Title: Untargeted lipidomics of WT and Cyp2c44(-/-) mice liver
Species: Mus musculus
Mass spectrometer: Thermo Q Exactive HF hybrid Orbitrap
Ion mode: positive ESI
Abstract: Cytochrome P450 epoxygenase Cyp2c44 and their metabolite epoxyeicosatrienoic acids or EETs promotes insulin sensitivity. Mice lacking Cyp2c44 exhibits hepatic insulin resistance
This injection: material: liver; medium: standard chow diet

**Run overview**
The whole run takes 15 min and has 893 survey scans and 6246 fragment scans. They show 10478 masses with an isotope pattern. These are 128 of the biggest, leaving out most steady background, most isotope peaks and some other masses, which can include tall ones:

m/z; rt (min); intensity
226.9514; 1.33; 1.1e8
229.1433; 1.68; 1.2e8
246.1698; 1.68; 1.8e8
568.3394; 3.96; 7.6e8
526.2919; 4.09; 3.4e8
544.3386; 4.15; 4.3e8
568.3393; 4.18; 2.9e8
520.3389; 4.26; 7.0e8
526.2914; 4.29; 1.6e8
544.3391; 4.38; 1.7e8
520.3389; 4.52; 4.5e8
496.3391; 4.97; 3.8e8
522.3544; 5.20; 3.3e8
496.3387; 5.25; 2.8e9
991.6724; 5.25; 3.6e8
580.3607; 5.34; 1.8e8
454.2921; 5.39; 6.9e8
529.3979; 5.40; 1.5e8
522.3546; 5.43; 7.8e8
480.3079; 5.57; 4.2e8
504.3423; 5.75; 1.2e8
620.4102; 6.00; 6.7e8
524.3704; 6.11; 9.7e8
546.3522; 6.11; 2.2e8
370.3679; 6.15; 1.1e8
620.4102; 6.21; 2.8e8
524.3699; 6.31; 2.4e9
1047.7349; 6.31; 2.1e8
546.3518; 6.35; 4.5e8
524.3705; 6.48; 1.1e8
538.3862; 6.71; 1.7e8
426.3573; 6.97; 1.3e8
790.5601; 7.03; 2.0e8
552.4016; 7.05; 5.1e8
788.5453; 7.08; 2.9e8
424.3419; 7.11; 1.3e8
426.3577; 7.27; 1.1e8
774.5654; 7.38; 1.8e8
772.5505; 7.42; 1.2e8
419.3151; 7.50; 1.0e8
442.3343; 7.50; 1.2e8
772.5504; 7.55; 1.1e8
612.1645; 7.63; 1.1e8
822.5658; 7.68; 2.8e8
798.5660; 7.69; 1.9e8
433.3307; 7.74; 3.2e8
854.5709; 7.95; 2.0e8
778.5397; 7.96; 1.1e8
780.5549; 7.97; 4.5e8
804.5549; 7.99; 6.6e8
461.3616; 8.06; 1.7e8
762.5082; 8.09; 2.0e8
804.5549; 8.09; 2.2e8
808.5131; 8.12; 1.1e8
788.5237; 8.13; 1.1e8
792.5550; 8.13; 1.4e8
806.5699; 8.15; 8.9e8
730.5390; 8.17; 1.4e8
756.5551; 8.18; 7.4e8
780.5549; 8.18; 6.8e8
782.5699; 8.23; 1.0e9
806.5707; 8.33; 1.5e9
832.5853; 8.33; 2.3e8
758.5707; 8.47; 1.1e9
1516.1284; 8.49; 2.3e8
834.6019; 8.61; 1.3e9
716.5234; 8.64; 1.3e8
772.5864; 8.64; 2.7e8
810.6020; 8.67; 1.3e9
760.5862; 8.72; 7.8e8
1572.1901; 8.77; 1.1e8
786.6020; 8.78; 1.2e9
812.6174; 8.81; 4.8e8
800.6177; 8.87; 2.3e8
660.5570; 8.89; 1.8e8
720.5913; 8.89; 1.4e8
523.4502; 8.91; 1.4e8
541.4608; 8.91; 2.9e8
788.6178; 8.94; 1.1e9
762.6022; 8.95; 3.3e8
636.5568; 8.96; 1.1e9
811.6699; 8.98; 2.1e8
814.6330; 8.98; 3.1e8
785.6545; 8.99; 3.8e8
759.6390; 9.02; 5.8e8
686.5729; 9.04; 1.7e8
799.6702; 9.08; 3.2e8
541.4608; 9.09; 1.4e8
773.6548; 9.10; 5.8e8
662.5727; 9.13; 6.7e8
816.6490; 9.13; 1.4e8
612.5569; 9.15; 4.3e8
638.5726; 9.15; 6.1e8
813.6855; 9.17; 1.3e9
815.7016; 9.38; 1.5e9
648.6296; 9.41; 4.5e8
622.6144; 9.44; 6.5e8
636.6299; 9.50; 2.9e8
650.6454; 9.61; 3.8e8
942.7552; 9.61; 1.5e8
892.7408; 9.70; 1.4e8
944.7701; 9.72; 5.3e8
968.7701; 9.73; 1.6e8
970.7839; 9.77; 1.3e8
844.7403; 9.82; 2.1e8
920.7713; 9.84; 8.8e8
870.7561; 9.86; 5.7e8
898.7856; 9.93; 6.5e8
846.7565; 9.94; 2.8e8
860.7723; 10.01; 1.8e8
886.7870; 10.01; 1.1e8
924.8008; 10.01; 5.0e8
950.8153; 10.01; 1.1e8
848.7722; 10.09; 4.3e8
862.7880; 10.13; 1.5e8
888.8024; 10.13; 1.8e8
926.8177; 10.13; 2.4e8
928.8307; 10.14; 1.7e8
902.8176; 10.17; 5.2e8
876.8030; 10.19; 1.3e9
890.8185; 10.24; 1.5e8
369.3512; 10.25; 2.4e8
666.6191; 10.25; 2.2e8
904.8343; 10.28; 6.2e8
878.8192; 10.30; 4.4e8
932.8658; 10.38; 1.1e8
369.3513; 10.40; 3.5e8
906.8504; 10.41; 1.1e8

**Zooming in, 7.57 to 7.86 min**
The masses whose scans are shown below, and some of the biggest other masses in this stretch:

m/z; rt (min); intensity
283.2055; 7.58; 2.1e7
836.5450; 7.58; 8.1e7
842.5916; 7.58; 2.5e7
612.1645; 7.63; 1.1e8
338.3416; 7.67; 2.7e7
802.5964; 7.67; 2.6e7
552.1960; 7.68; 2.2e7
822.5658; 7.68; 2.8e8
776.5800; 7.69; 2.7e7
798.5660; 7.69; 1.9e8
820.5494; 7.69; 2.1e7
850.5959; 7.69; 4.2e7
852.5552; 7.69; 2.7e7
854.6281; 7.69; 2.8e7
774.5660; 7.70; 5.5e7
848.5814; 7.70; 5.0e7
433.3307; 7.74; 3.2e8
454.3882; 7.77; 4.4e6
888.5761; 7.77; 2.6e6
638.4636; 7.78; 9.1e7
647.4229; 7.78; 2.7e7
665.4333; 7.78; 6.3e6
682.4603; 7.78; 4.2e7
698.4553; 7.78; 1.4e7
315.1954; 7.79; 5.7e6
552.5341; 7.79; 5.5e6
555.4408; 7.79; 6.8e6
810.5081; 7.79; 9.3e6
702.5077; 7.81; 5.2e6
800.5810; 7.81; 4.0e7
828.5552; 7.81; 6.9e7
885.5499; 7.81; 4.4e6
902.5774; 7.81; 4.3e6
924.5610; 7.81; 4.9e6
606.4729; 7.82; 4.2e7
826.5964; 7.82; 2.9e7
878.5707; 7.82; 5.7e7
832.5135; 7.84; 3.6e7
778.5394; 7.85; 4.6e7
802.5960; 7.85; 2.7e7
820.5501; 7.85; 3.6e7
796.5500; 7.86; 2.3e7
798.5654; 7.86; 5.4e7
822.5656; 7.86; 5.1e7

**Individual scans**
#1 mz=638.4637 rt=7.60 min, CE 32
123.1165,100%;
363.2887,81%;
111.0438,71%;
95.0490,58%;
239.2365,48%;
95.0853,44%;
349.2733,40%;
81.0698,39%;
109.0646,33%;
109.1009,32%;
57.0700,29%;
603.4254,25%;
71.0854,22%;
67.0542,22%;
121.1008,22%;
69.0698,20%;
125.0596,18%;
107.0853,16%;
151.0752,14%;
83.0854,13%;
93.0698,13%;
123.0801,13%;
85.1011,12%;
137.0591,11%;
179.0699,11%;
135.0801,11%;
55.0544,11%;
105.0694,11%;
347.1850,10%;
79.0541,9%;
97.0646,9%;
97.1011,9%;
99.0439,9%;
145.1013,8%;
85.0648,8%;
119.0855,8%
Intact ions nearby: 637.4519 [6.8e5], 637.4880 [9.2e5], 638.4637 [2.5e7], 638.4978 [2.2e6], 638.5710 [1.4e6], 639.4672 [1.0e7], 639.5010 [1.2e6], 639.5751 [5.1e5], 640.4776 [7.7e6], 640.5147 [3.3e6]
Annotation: C36H64NO8+; most likely C36H60O8 as [M+NH4]+. No structure assigned.
Peak assignments:
603.4254 C36H59O7+ (H2O + NH3 lost)
363.2887 C23H39O3+
349.2733 C22H37O3+
347.1850 C20H27O5+
239.2365 C16H31O+
179.0699 C10H11O3+
151.0752 C9H11O2+
145.1013 C11H13+
137.0591 C8H9O2+
135.0801 C9H11O+
125.0596 C7H9O2+
119.0855 C9H11+
111.0438 C6H7O2+
109.1009 C8H13+
109.0646 C7H9O+
107.0853 C8H11+
105.0694 C8H9+
99.0439 C5H7O2+
97.1011 C7H13+
97.0646 C6H9O+
95.0853 C7H11+
95.0490 C6H7O+
93.0698 C7H9+
85.1011 C6H13+
85.0648 C5H9O+
83.0854 C6H11+
81.0698 C6H9+
79.0541 C6H7+
71.0854 C5H11+
69.0698 C5H9+
67.0542 C5H7+
57.0700 C4H9+
55.0544 C4H7+

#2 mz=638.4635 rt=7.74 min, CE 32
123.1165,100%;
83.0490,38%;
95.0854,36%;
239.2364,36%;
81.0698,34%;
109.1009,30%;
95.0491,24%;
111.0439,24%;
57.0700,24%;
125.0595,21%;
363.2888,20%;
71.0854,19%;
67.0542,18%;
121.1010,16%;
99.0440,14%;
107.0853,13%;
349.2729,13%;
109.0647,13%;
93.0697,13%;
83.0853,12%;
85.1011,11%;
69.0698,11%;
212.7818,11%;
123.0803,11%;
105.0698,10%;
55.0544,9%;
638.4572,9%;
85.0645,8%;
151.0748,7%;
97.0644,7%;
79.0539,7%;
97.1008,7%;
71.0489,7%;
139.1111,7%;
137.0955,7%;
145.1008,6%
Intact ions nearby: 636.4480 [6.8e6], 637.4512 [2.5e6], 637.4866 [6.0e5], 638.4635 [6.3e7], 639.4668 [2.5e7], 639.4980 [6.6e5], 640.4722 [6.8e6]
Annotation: C36H64NO8+; most likely C36H60O8 as [M+NH4]+. No structure assigned.
Peak assignments:
638.4572 C36H64NO8+ precursor
363.2888 C23H39O3+
349.2729 C22H37O3+
239.2364 C16H31O+
151.0748 C9H11O2+
145.1008 C11H13+
139.1111 C9H15O+
137.0955 C9H13O+
125.0595 C7H9O2+
111.0439 C6H7O2+
109.1009 C8H13+
109.0647 C7H9O+
107.0853 C8H11+
105.0698 C8H9+
99.0440 C5H7O2+
97.1008 C7H13+
97.0644 C6H9O+
95.0854 C7H11+
95.0491 C6H7O+
93.0697 C7H9+
85.1011 C6H13+
85.0645 C5H9O+
83.0853 C6H11+
83.0490 C5H7O+
81.0698 C6H9+
79.0539 C6H7+
71.0854 C5H11+
71.0489 C4H7O+
69.0698 C5H9+
67.0542 C5H7+
57.0700 C4H9+
55.0544 C4H7+

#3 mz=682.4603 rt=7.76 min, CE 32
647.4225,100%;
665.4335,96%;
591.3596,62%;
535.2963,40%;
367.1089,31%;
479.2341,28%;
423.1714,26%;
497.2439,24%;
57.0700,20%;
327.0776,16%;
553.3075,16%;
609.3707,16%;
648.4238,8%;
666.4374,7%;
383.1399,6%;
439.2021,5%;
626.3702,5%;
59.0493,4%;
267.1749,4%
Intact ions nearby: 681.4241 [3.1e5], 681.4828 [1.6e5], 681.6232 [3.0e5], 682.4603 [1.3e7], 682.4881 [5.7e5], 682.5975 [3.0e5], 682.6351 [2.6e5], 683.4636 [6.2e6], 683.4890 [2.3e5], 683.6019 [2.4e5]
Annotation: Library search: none. No confident formula. Neutral losses: NH3 to 665.4335, H2O + NH3 to 647.4225. Low-mass fragments fit 57.0700 C4H9+.

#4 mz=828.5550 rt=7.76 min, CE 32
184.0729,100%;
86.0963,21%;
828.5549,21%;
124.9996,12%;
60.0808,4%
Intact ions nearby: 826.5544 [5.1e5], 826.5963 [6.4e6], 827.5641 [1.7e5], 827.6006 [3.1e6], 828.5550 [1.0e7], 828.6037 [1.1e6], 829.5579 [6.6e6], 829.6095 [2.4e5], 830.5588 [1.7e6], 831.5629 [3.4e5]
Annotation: Level 3: PC 40:9 | C48H78NO8P | [M+H]+.
Peak assignments:
828.5549 C48H79NO8P+ precursor
184.0729 C5H15NO4P+
124.9996 C2H6O4P+
86.0963 C5H12N+
60.0808 C3H10N+

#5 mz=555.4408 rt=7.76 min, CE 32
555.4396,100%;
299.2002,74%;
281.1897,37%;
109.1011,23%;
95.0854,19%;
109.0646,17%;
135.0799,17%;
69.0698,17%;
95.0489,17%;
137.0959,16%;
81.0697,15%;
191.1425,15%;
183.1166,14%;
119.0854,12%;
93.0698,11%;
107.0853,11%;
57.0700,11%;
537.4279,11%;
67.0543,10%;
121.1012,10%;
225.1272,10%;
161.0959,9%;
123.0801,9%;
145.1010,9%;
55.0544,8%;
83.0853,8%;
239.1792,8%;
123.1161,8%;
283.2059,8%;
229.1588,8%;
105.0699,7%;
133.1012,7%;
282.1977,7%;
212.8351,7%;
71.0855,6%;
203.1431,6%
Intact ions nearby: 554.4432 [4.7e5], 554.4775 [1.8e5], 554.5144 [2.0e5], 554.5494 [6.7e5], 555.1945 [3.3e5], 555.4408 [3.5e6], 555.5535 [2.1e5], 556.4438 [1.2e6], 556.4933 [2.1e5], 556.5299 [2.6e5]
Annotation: Ion formula C36H59O4+; adduct and structure open.
Peak assignments:
555.4396 C36H59O4+ precursor
537.4279 C36H57O3+ (H2O lost)
299.2002 C20H27O2+
283.2059 C20H27O+
281.1897 C20H25O+
239.1792 C18H23+
229.1588 C16H21O+
225.1272 C16H17O+
203.1431 C14H19O+
191.1425 C13H19O+
183.1166 C14H15+
161.0959 C11H13O+
145.1010 C11H13+
137.0959 C9H13O+
135.0799 C9H11O+
133.1012 C10H13+
119.0854 C9H11+
109.1011 C8H13+
109.0646 C7H9O+
107.0853 C8H11+
105.0699 C8H9+
95.0854 C7H11+
95.0489 C6H7O+
93.0698 C7H9+
83.0853 C6H11+
81.0697 C6H9+
71.0855 C5H11+
69.0698 C5H9+
67.0543 C5H7+
57.0700 C4H9+
55.0544 C4H7+

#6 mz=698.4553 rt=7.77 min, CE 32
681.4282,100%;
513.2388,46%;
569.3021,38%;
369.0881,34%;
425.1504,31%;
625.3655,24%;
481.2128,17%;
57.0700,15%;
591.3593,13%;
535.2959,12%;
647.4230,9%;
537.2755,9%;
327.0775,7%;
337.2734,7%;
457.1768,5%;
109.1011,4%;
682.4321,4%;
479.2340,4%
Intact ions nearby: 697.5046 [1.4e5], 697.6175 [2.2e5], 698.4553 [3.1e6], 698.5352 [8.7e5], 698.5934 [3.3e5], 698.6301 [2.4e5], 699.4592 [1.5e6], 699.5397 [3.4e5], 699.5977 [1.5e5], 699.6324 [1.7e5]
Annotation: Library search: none. No confident formula. Neutral losses: NH3 to 681.4282. Low-mass fragments fit 57.0700 C4H9+.

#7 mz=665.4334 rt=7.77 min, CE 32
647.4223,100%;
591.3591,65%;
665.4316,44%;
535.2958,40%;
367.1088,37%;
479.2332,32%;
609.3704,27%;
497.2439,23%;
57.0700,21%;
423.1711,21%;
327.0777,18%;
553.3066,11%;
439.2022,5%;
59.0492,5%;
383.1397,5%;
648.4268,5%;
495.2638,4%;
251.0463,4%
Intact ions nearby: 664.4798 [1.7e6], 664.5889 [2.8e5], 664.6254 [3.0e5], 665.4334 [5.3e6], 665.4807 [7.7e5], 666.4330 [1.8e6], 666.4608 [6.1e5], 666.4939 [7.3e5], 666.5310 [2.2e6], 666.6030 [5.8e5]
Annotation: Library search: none. Candidate ion formulas, none certain: C41H62O5P+, score 0.20; C31H61N4O11+, score 0.13. Neutral losses: H2O to 647.4223, C4H8 to 609.3704. Low-mass fragments fit 59.0492 C3H7O+, 57.0700 C4H9+.

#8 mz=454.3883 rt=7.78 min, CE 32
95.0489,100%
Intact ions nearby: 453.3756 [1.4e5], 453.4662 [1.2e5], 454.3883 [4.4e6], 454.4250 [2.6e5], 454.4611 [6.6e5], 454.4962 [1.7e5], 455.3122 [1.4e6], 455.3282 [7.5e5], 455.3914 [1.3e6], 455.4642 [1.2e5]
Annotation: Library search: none. Candidate ion formulas, none certain: C27H52NO4+, score 0.81.

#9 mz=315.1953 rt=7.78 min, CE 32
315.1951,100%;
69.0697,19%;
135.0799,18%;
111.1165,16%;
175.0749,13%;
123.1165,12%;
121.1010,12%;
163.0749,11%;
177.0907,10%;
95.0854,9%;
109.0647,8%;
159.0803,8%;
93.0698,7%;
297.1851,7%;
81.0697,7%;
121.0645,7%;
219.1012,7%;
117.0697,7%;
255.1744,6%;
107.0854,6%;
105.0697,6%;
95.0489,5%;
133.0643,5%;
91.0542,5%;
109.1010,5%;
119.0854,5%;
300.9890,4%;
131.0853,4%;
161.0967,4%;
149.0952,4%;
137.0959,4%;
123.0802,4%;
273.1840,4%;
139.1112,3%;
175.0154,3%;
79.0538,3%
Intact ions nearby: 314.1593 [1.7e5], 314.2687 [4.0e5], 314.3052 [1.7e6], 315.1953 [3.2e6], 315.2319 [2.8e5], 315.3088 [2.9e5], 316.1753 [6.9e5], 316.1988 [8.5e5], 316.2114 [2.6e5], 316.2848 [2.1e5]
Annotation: Ion formula C20H27O3+; adduct and structure open.
Peak assignments:
315.1951 C20H27O3+ precursor
297.1851 C20H25O2+ (H2O lost)
273.1840 C18H25O2+ (C2H2O lost)
255.1744 C18H23O+ (C2H4O2 lost)
219.1012 C13H15O3+ (C7H12 lost)
177.0907 C11H13O2+
175.0749 C11H11O2+
163.0749 C10H11O2+
161.0967 C11H13O+
159.0803 C11H11O+
149.0952 C10H13O+
139.1112 C9H15O+
137.0959 C9H13O+
135.0799 C9H11O+
133.0643 C9H9O+
131.0853 C10H11+
121.0645 C8H9O+
119.0854 C9H11+
117.0697 C9H9+
111.1165 C8H15+
109.1010 C8H13+
109.0647 C7H9O+
107.0854 C8H11+
105.0697 C8H9+
95.0854 C7H11+
95.0489 C6H7O+
93.0698 C7H9+
91.0542 C7H7+
81.0697 C6H9+
79.0538 C6H7+
69.0697 C5H9+

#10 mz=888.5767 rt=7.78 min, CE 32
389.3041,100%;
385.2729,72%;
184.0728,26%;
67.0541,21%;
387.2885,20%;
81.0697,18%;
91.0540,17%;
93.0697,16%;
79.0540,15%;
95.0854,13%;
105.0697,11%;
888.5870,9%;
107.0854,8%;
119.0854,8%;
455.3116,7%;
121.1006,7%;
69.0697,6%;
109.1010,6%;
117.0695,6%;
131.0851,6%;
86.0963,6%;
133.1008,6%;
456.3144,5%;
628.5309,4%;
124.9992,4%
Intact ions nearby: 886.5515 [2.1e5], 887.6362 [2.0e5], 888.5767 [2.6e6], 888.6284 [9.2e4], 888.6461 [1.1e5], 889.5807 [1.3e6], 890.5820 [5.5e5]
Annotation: Ion formula C50H83NO10P+; adduct and structure open. Class: Glycerophospholipids.
Peak assignments:
628.5309 C40H70NO4+
389.3041 C25H41O3+
387.2885 C25H39O3+
184.0728 C5H15NO4P+
133.1008 C10H13+
131.0851 C10H11+
124.9992 C2H6O4P+
119.0854 C9H11+
117.0695 C9H9+
109.1010 C8H13+
107.0854 C8H11+
105.0697 C8H9+
95.0854 C7H11+
93.0697 C7H9+
91.0540 C7H7+
86.0963 C5H12N+
81.0697 C6H9+
79.0540 C6H7+
69.0697 C5H9+
67.0541 C5H7+

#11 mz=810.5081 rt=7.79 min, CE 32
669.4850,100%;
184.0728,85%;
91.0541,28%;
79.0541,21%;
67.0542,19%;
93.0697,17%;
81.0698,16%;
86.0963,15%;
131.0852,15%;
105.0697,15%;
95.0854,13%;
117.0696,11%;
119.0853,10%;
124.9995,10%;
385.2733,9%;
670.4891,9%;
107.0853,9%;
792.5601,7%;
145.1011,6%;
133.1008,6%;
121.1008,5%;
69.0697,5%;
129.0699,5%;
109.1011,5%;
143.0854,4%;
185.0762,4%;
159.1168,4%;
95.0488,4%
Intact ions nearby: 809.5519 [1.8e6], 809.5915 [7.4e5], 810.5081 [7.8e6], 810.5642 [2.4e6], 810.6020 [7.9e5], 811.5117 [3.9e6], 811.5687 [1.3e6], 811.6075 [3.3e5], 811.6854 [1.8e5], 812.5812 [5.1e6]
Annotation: Ion formula C47H73NO8P+; adduct and structure open. Class: Glycerophospholipids.
Peak assignments:
184.0728 C5H15NO4P+
159.1168 C12H15+
145.1011 C11H13+
143.0854 C11H11+
133.1008 C10H13+
131.0852 C10H11+
129.0699 C10H9+
124.9995 C2H6O4P+
119.0853 C9H11+
117.0696 C9H9+
109.1011 C8H13+
107.0853 C8H11+
105.0697 C8H9+
95.0854 C7H11+
95.0488 C6H7O+
93.0697 C7H9+
91.0541 C7H7+
86.0963 C5H12N+
81.0698 C6H9+
79.0541 C6H7+
69.0697 C5H9+
67.0542 C5H7+

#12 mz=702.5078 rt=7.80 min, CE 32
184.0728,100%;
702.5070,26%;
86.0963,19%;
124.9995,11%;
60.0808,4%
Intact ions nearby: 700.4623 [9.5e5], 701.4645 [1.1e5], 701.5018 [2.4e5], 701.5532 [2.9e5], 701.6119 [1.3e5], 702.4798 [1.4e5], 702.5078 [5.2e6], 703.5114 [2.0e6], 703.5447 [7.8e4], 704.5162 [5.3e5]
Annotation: Level 3: PC 30:2 | C38H72NO8P | [M+H]+. Sum composition; the individual chains are not resolved.
Peak assignments:
702.5070 C38H73NO8P+ precursor
184.0728 C5H15NO4P+
124.9995 C2H6O4P+
86.0963 C5H12N+
60.0808 C3H10N+

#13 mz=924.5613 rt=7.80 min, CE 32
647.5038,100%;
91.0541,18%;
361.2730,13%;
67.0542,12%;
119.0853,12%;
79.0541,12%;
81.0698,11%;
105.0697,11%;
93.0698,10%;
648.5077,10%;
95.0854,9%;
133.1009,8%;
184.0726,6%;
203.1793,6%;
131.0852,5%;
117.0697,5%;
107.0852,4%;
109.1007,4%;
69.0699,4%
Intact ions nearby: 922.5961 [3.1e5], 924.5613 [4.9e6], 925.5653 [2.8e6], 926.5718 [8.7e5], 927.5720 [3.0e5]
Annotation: Ion formula C47H84NNaO13P+; adduct and structure open. This ion alone may not settle the call.
Peak assignments:
203.1793 C15H23+
133.1009 C10H13+
131.0852 C10H11+
119.0853 C9H11+
117.0697 C9H9+
109.1007 C8H13+
107.0852 C8H11+
105.0697 C8H9+
95.0854 C7H11+
93.0698 C7H9+
91.0541 C7H7+
81.0698 C6H9+
79.0541 C6H7+
69.0699 C5H9+
67.0542 C5H7+

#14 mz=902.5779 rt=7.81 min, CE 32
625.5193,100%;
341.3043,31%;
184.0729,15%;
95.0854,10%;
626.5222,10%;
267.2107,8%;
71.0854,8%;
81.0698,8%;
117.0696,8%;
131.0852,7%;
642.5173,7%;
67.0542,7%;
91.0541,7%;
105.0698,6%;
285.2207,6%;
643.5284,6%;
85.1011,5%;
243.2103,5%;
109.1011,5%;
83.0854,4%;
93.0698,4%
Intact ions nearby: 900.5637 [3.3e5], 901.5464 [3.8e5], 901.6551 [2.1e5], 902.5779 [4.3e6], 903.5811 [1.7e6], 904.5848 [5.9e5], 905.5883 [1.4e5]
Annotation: Level 3: PI 38:5 | C47H81O13P | [M+NH4]+.
Peak assignments:
643.5284 C41H71O5+
341.3043 C21H41O3+
285.2207 C20H29O+
267.2107 C20H27+
243.2103 C18H27+
131.0852 C10H11+
117.0696 C9H9+
109.1011 C8H13+
105.0698 C8H9+
95.0854 C7H11+
93.0698 C7H9+
91.0541 C7H7+
85.1011 C6H13+
83.0854 C6H11+
81.0698 C6H9+
71.0854 C5H11+
67.0542 C5H7+

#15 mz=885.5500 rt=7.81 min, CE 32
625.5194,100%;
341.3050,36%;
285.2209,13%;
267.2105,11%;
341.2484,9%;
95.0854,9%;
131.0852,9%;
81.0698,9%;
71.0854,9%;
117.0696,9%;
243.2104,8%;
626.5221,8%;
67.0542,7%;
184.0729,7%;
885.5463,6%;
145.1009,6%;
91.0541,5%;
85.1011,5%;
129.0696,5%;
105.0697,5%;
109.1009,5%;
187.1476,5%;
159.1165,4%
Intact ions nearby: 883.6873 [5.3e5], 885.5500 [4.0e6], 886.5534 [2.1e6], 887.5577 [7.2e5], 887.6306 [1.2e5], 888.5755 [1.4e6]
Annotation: Comes out with scan 14, and the two masses fit one molecule, C47H81O13P, as [M+NH4]+ there and [M+H]+ here. The ion is then C47H82O13P+.
Peak assignments:
885.5463 C47H82O13P+ precursor
341.3050 C21H41O3+
341.2484 C23H33O2+
285.2209 C20H29O+
267.2105 C20H27+
243.2104 C18H27+
187.1476 C14H19+
159.1165 C12H15+
145.1009 C11H13+
131.0852 C10H11+
129.0696 C10H9+
117.0696 C9H9+
109.1009 C8H13+
105.0697 C8H9+
95.0854 C7H11+
91.0541 C7H7+
85.1011 C6H13+
81.0698 C6H9+
71.0854 C5H11+
67.0542 C5H7+

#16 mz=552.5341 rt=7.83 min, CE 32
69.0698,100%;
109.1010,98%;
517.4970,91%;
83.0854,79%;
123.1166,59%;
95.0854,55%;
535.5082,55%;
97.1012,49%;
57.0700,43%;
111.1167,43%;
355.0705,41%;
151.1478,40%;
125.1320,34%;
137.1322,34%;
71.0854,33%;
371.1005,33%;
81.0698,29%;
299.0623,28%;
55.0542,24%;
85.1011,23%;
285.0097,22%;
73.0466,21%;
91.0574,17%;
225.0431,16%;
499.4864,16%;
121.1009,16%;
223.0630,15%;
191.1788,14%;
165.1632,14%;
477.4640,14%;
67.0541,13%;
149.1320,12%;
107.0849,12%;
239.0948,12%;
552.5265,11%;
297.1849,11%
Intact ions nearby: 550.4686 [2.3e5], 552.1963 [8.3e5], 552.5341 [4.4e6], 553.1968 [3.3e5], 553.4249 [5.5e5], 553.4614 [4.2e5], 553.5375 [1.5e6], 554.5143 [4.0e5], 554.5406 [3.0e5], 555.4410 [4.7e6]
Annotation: Tentative composition C35H70NO3+.
Peak assignments:
535.5082 C35H67O3+ (NH3 lost)
517.4970 C35H65O2+ (H2O + NH3 lost)
499.4864 C35H63O+ (2 H2O + NH3 lost)
477.4640 C32H61O2+ (C3H9NO lost)
191.1788 C14H23+
165.1632 C12H21+
151.1478 C11H19+
149.1320 C11H17+
137.1322 C10H17+
125.1320 C9H17+
111.1167 C8H15+
109.1010 C8H13+
107.0849 C8H11+
97.1012 C7H13+
95.0854 C7H11+
85.1011 C6H13+
83.0854 C6H11+
81.0698 C6H9+
71.0854 C5H11+
69.0698 C5H9+
67.0541 C5H7+
57.0700 C4H9+
55.0542 C4H7+

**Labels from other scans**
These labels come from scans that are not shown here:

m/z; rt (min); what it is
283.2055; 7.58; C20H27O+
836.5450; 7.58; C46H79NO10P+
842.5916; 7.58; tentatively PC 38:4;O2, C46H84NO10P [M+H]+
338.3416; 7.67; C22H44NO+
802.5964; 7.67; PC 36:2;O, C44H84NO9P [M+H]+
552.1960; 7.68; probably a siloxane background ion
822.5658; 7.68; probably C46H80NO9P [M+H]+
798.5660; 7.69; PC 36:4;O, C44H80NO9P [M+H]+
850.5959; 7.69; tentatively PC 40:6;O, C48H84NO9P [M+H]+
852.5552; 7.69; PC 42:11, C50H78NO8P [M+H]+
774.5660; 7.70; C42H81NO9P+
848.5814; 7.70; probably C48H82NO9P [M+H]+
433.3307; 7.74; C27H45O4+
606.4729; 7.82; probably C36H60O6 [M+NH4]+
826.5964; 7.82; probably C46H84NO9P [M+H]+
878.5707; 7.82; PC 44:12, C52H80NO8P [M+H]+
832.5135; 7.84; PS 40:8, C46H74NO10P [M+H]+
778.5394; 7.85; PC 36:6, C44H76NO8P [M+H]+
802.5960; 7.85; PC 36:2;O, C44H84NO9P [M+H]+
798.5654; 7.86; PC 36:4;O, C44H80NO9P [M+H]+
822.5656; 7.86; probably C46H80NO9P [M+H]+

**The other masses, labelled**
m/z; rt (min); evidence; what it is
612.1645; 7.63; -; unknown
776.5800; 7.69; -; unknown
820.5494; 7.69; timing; probably [M+Na]+ of the molecule that gives 798.5660 (PC 36:4;O)
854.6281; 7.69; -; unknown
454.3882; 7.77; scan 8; unknown
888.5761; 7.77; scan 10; C50H83NO10P+
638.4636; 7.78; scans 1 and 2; probably C36H60O8 [M+NH4]+
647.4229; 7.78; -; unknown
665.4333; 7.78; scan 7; unknown
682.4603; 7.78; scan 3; unknown
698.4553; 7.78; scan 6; unknown
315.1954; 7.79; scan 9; C20H27O3+
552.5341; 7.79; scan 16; tentatively C35H70NO3+
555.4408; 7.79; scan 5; C36H59O4+
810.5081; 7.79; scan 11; C47H73NO8P+
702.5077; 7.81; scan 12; PC 30:2, C38H72NO8P [M+H]+
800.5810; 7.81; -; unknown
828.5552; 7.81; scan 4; PC 40:9, C48H78NO8P [M+H]+
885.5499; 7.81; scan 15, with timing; probably [M+H]+ of the molecule that gives 902.5774 (PI 38:5)
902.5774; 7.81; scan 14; PI 38:5, C47H81O13P [M+NH4]+
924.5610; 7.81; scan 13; probably C47H84NNaO13P+
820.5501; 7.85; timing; probably [M+Na]+ of the molecule that gives 798.5654 (PC 36:4;O)
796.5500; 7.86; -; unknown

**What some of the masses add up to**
- At 7.69 min, 2 masses probably come from one molecule, PC 36:4;O (C44H80NO9P): 798.5660 [M+H]+ and 820.5494 [M+Na]+.
- At 7.81 min, 2 masses probably come from one molecule, PI 38:5 (C47H81O13P): 902.5774 [M+NH4]+ and 885.5499 [M+H]+.
- At 7.86 min, 2 masses probably come from one molecule, PC 36:4;O (C44H80NO9P): 798.5654 [M+H]+ and 820.5501 [M+Na]+.